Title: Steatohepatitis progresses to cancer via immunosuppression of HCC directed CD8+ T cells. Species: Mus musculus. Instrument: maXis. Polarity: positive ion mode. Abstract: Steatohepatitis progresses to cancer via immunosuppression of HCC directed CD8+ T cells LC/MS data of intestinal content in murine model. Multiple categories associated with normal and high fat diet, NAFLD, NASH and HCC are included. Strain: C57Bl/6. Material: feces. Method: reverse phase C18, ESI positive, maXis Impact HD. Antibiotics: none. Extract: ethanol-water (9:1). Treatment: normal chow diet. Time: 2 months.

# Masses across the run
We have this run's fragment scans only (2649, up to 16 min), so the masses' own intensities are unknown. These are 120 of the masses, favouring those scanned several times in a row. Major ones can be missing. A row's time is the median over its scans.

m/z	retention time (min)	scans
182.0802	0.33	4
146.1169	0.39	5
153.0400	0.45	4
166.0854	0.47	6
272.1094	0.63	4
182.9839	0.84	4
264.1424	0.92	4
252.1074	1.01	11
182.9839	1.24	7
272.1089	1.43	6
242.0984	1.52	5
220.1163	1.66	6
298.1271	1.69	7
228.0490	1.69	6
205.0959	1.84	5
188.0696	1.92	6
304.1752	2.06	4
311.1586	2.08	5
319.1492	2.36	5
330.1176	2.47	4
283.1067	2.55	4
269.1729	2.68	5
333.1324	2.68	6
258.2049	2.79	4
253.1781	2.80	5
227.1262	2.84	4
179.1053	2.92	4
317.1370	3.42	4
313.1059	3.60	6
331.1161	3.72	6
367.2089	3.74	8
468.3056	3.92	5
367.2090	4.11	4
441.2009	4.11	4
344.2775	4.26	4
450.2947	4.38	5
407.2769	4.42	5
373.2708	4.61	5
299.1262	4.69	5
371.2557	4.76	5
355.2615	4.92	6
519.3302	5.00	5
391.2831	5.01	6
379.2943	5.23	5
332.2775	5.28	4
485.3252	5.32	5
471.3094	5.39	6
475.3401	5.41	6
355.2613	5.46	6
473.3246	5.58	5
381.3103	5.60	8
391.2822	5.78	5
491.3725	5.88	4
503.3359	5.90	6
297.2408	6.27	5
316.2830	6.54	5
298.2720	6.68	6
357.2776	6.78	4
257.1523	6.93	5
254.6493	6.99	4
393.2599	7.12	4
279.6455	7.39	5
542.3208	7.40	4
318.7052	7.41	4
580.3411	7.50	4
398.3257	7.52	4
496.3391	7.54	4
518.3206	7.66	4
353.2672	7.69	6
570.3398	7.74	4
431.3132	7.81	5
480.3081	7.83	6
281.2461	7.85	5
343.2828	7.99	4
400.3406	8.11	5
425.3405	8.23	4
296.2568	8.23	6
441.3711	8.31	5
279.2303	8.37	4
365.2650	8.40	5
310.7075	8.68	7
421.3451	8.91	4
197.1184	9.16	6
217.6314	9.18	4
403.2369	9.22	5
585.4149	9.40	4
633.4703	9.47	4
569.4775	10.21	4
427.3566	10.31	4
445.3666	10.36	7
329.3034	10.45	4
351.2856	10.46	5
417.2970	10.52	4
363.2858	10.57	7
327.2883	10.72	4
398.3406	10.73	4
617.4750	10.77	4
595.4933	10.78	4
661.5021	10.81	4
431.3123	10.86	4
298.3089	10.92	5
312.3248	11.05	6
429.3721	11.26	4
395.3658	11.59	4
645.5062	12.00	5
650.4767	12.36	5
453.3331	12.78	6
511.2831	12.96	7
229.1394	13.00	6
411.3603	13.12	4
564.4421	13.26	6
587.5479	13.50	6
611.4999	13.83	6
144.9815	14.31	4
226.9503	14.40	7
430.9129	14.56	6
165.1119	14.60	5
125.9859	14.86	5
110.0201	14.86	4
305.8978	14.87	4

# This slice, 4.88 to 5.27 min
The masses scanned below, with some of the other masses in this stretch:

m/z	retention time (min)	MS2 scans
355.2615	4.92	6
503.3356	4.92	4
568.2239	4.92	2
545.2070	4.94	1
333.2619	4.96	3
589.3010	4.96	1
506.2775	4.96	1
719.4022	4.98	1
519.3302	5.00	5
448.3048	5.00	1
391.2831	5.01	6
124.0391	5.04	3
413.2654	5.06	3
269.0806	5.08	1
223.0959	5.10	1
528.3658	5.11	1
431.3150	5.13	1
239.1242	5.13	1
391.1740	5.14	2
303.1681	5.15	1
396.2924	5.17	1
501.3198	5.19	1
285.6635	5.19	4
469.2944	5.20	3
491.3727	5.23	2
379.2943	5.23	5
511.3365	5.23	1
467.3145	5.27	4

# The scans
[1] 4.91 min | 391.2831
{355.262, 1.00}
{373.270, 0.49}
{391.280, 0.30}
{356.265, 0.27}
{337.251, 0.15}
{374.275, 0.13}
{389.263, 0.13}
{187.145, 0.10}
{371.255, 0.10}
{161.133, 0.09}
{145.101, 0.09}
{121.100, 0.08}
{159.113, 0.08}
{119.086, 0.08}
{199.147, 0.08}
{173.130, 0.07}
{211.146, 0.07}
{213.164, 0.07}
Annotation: The ion is C24H39O4+. Likely class: Steroids and steroid derivatives.
Assigned peaks:
m/z 119.086 C9H11+
m/z 121.100 C9H13+
m/z 145.101 C11H13+
m/z 161.133 C12H17+
m/z 173.130 C13H17+
m/z 187.145 C14H19+
m/z 199.147 C15H19+
m/z 211.146 C16H19+
m/z 213.164 C16H21+
m/z 337.251 C24H33O+
m/z 355.262 C24H35O2+
m/z 373.270 C24H37O3+
m/z 391.280 precursor

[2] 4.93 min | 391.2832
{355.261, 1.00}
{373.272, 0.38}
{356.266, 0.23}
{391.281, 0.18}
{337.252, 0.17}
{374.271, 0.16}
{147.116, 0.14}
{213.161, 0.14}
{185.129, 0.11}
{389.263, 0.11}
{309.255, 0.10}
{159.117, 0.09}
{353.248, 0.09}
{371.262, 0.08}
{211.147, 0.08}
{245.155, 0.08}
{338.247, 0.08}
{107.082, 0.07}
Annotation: The ion is C24H39O4+. Likely class: Steroids and steroid derivatives.
Assigned peaks:
m/z 147.116 C11H15+
m/z 159.117 C12H15+
m/z 211.147 C16H19+
m/z 213.161 C16H21+
m/z 245.155 C16H21O2+
m/z 309.255 C23H33+
m/z 337.252 C24H33O+
m/z 355.261 C24H35O2+
m/z 373.272 C24H37O3+
m/z 391.281 precursor

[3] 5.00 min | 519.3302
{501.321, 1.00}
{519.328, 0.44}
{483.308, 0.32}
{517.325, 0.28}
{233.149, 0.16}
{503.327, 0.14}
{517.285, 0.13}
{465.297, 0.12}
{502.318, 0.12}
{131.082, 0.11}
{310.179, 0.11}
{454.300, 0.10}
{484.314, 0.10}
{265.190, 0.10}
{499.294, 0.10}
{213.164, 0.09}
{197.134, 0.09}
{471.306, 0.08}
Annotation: The ion is C30H47O7+.
Possible structures for C30H46O7 [M+H]+ (probability):
CC1(C)CCC2(C(=O)O)CCC3(C)C(=CC(=O)C4C5(C)CC(O)C(O)C(C)(CO)C5CCC43C)C2C1O: 0.14
Ganoderic Acid C2, CC(CC(=O)CC(C)C1CC(O)C2(C)C3=C(C(=O)CC12C)C1(C)CCC(O)C(C)(C)C1CC3O)C(=O)O: 0.12
something else: 0.74
Assigned peaks:
m/z 213.164 C16H21+
m/z 465.297 C30H41O4+
m/z 471.306 C29H43O5+
m/z 483.308 C30H43O5+
m/z 501.321 C30H45O6+
m/z 519.328 precursor

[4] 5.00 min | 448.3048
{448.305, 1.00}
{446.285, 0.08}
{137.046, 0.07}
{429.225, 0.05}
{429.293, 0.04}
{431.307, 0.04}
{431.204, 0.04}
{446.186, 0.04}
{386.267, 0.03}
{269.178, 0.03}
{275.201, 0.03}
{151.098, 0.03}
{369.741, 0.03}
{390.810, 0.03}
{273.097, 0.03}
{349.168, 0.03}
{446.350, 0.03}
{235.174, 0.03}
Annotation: Ion formula probably C26H42NO5+. A better scan would help confirm this.

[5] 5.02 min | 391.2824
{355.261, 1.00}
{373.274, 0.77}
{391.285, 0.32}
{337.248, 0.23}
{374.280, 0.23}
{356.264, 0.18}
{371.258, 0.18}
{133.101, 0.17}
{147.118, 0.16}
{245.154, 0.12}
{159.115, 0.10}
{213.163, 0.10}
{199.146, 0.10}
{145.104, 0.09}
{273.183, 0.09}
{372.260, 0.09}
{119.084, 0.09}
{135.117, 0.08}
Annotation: The ion is C24H39O4+. Likely class: Steroids and steroid derivatives.
Assigned peaks:
m/z 119.084 C9H11+
m/z 133.101 C10H13+
m/z 135.117 C10H15+
m/z 159.115 C12H15+
m/z 199.146 C15H19+
m/z 213.163 C16H21+
m/z 245.154 C16H21O2+
m/z 273.183 C18H25O2+
m/z 337.248 C24H33O+
m/z 355.261 C24H35O2+
m/z 373.274 C24H37O3+
m/z 391.285 precursor

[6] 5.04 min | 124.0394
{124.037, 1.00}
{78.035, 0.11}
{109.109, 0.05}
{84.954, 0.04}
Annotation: Likely Picolinic acid, O=C(O)c1ccccn1 (C6H5NO2, [M+H]+).
Possible structures for C6H5NO2 [M+H]+ (probability):
Picolinic acid, O=C(O)c1ccccn1: 0.76
something else: 0.24
Assigned peaks:
m/z 78.035 C5H4N+
m/z 124.037 precursor

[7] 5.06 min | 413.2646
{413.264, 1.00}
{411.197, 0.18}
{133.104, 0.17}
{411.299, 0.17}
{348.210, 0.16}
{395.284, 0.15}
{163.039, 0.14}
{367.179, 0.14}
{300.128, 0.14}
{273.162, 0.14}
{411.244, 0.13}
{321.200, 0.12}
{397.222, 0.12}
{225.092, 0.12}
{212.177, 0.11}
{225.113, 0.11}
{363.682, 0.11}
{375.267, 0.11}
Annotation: Ion formula probably C24H38NaO4+. A better scan would help confirm this.

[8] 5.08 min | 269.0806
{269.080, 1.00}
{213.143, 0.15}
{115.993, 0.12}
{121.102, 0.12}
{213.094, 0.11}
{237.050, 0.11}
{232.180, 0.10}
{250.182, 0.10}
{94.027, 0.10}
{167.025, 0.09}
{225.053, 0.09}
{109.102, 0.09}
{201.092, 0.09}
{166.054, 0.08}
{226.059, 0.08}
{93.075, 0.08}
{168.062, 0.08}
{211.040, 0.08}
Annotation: Ion formula probably C16H13O4+.

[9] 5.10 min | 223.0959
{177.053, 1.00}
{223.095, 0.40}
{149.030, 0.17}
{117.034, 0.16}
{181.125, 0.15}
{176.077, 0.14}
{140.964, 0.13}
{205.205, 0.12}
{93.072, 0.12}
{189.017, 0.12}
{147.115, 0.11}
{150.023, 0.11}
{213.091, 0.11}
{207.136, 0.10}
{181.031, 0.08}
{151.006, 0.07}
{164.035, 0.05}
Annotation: C12H15O4+; most likely C12H14O4 as [M+H]+. No structure assigned.

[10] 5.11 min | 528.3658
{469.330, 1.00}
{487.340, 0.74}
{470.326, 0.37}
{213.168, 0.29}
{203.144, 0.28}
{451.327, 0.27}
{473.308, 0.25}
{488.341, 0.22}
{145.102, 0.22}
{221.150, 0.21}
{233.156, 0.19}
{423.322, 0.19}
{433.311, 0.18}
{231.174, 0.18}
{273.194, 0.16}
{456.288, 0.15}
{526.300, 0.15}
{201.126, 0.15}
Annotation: Ion formula probably C32H50NO5+.
Assigned peaks:
m/z 145.102 C11H13+
m/z 201.126 C14H17O+
m/z 231.174 C16H23O+
m/z 423.322 C29H43O2+
m/z 433.311 C30H41O2+
m/z 469.330 C30H45O4+
m/z 470.326 C29H44NO4+
m/z 487.340 C30H47O5+

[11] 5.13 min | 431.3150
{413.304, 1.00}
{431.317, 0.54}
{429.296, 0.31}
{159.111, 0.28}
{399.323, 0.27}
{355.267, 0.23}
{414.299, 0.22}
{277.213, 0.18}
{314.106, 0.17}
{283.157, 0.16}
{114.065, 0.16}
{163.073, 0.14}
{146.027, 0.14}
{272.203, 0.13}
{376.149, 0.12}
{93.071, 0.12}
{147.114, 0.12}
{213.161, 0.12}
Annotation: The ion is C27H43O4+. A better scan would help confirm this.

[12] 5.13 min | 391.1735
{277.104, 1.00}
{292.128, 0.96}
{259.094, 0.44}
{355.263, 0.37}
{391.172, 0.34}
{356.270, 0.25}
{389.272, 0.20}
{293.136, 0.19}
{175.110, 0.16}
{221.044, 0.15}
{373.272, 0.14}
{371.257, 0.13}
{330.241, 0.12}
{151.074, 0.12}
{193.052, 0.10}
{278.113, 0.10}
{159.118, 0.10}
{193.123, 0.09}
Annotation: Ion formula probably C21H27O7+.
Possible structures for C21H26O7 [M+H]+ (probability):
Nudaphantin, C=C(C)C(=O)OC1CC2=CC(CC3(C)OC3C3OC(=O)C(=C)C13)OC2OCC: 0.20
something else: 0.80
Assigned peaks:
m/z 151.074 C9H11O2+
m/z 175.110 C12H15O+
m/z 221.044 C11H9O5+
m/z 259.094 C15H15O4+
m/z 277.104 C15H17O5+
m/z 293.136 C16H21O5+
m/z 391.172 precursor

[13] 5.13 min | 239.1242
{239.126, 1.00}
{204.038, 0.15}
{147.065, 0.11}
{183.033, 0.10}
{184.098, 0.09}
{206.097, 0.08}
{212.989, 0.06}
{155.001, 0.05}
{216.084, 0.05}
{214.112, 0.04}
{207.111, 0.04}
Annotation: The ion is C11H20NaO4+. Another ion of the same compound would help confirm this.

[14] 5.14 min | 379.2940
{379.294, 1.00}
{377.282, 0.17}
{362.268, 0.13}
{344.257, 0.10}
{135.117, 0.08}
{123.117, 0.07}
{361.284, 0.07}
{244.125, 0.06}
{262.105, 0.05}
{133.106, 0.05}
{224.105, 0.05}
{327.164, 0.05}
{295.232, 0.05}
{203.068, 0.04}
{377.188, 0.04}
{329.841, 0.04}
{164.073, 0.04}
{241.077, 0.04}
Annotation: Ion formula probably C22H39N2O3+.

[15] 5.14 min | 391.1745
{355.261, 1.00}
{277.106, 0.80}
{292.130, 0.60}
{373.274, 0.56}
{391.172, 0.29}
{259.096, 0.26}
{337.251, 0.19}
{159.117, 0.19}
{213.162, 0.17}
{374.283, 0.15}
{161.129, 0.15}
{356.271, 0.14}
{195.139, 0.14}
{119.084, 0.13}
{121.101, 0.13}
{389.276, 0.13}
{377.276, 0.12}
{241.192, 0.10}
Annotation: Small ions: 159.117 C12H15+, 121.101 C9H13+. Formula: undetermined. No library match.

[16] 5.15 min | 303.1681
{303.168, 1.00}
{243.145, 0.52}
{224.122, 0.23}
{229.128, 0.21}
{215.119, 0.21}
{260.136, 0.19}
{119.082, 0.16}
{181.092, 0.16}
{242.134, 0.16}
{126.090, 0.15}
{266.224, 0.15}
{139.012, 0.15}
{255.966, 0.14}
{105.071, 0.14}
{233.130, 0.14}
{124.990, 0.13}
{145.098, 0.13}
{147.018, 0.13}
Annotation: Ion formula probably C17H23N2O3+. A better scan would help confirm this.

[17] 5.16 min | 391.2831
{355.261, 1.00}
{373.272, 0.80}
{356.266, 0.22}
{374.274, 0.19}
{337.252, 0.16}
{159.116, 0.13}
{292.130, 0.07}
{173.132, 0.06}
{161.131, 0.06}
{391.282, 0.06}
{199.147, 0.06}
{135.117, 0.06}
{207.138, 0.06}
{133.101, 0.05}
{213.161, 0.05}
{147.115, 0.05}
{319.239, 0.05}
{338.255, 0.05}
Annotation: The ion is C24H39O4+. Likely class: Steroids and steroid derivatives.
Assigned peaks:
m/z 133.101 C10H13+
m/z 135.117 C10H15+
m/z 147.115 C11H15+
m/z 159.116 C12H15+
m/z 161.131 C12H17+
m/z 173.132 C13H17+
m/z 199.147 C15H19+
m/z 207.138 C13H19O2+
m/z 213.161 C16H21+
m/z 319.239 C24H31+
m/z 337.252 C24H33O+
m/z 355.261 C24H35O2+
m/z 373.272 C24H37O3+
m/z 391.282 precursor

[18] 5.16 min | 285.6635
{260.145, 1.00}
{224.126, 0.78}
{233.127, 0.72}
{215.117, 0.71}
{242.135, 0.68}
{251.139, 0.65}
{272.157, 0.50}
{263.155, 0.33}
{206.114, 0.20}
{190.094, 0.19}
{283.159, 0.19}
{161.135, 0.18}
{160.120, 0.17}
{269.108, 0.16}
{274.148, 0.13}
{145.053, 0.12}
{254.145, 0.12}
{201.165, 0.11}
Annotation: Formula: undetermined. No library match.

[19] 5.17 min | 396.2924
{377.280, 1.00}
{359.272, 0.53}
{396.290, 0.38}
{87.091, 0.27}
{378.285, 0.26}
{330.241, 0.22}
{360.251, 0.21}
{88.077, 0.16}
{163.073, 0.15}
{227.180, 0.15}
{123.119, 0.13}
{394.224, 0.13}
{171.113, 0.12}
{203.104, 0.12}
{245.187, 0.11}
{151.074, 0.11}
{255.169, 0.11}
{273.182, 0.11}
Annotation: Small ions: 88.077 C4H10NO+, 87.091 C4H11N2+. Formula: undetermined. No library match.

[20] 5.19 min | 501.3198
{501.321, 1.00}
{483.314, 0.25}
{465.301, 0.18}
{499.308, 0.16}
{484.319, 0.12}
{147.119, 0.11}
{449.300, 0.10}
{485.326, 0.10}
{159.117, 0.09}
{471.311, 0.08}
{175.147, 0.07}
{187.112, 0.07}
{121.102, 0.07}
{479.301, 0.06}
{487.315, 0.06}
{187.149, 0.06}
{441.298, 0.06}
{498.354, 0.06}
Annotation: Ion formula probably C30H45O6+.

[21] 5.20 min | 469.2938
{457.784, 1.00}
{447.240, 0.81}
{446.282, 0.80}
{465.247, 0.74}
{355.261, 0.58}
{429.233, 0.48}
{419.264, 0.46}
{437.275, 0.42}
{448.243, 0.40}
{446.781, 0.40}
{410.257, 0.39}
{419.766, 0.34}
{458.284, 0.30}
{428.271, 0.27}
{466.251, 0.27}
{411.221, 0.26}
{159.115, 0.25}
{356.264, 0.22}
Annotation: Formula: undetermined. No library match.

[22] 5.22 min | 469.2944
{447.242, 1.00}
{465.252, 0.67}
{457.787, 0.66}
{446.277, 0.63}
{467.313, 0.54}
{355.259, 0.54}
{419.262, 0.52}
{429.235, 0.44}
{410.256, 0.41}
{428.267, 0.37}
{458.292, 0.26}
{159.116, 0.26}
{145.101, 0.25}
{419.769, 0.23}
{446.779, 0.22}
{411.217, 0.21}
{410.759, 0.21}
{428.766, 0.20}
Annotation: Small ions: 159.116 C12H15+, 145.101 C11H13+. Formula: undetermined. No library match.

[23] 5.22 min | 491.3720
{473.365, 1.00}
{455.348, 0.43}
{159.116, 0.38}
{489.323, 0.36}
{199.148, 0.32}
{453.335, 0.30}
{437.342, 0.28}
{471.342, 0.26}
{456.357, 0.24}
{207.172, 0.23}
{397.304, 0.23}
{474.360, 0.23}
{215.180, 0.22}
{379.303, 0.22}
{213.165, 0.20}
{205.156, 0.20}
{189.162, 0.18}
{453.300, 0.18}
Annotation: Ion formula probably C30H51O5+.

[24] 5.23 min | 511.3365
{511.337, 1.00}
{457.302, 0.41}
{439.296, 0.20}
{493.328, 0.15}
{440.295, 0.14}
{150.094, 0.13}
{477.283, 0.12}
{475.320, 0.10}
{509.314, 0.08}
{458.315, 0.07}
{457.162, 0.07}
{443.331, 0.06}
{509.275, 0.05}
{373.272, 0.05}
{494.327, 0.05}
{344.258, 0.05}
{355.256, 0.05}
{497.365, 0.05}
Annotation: Precursor loses H2O to 493.328, 3 H2O to 457.302. Ranked ion formulas (unconfirmed): C27H47N2O7+ 0.57. The first would be C27H46N2O7 as [M+H]+. If C27H47N2O7+: fragments: 493.328 C27H45N2O6+, 457.302 C27H41N2O4+, 443.331 C25H47O6+, 440.295 C24H42NO6+, 439.296 C27H39N2O3+, 373.272 C24H37O3+, 355.256 C19H35N2O4+, 344.258 C22H34NO2+. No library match.

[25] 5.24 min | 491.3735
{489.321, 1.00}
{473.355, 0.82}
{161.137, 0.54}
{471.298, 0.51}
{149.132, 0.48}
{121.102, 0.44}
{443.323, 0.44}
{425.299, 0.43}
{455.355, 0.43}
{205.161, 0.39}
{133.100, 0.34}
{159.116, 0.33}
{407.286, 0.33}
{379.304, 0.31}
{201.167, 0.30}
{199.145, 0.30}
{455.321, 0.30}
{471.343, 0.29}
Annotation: Ion formula probably C30H51O5+.

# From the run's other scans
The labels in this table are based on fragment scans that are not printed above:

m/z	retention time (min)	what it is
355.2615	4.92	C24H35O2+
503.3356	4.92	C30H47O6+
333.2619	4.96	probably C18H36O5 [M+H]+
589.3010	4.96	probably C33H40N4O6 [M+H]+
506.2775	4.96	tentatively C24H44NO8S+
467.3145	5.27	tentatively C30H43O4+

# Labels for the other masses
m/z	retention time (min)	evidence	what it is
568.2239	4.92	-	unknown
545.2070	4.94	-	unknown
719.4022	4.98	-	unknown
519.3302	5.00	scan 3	C30H47O7+
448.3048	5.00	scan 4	tentatively C26H42NO5+
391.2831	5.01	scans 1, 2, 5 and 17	C24H39O4+
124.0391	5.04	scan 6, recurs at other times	likely Picolinic acid, C6H5NO2 [M+H]+ (perhaps background, or a peak's tail)
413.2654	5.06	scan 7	tentatively C24H38NaO4+
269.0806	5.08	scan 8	tentatively C16H13O4+
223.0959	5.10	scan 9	probably C12H14O4 [M+H]+
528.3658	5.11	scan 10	tentatively C32H50NO5+
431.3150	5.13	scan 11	probably C27H43O4+
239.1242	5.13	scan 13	probably C11H20NaO4+
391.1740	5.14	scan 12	tentatively C21H27O7+
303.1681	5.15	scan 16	tentatively C17H23N2O3+
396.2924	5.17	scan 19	unknown
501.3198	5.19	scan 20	tentatively C30H45O6+
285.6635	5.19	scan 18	unknown
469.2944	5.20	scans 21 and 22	unknown
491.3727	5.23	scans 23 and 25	tentatively C30H51O5+
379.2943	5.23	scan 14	tentatively C22H39N2O3+
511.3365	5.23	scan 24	unknown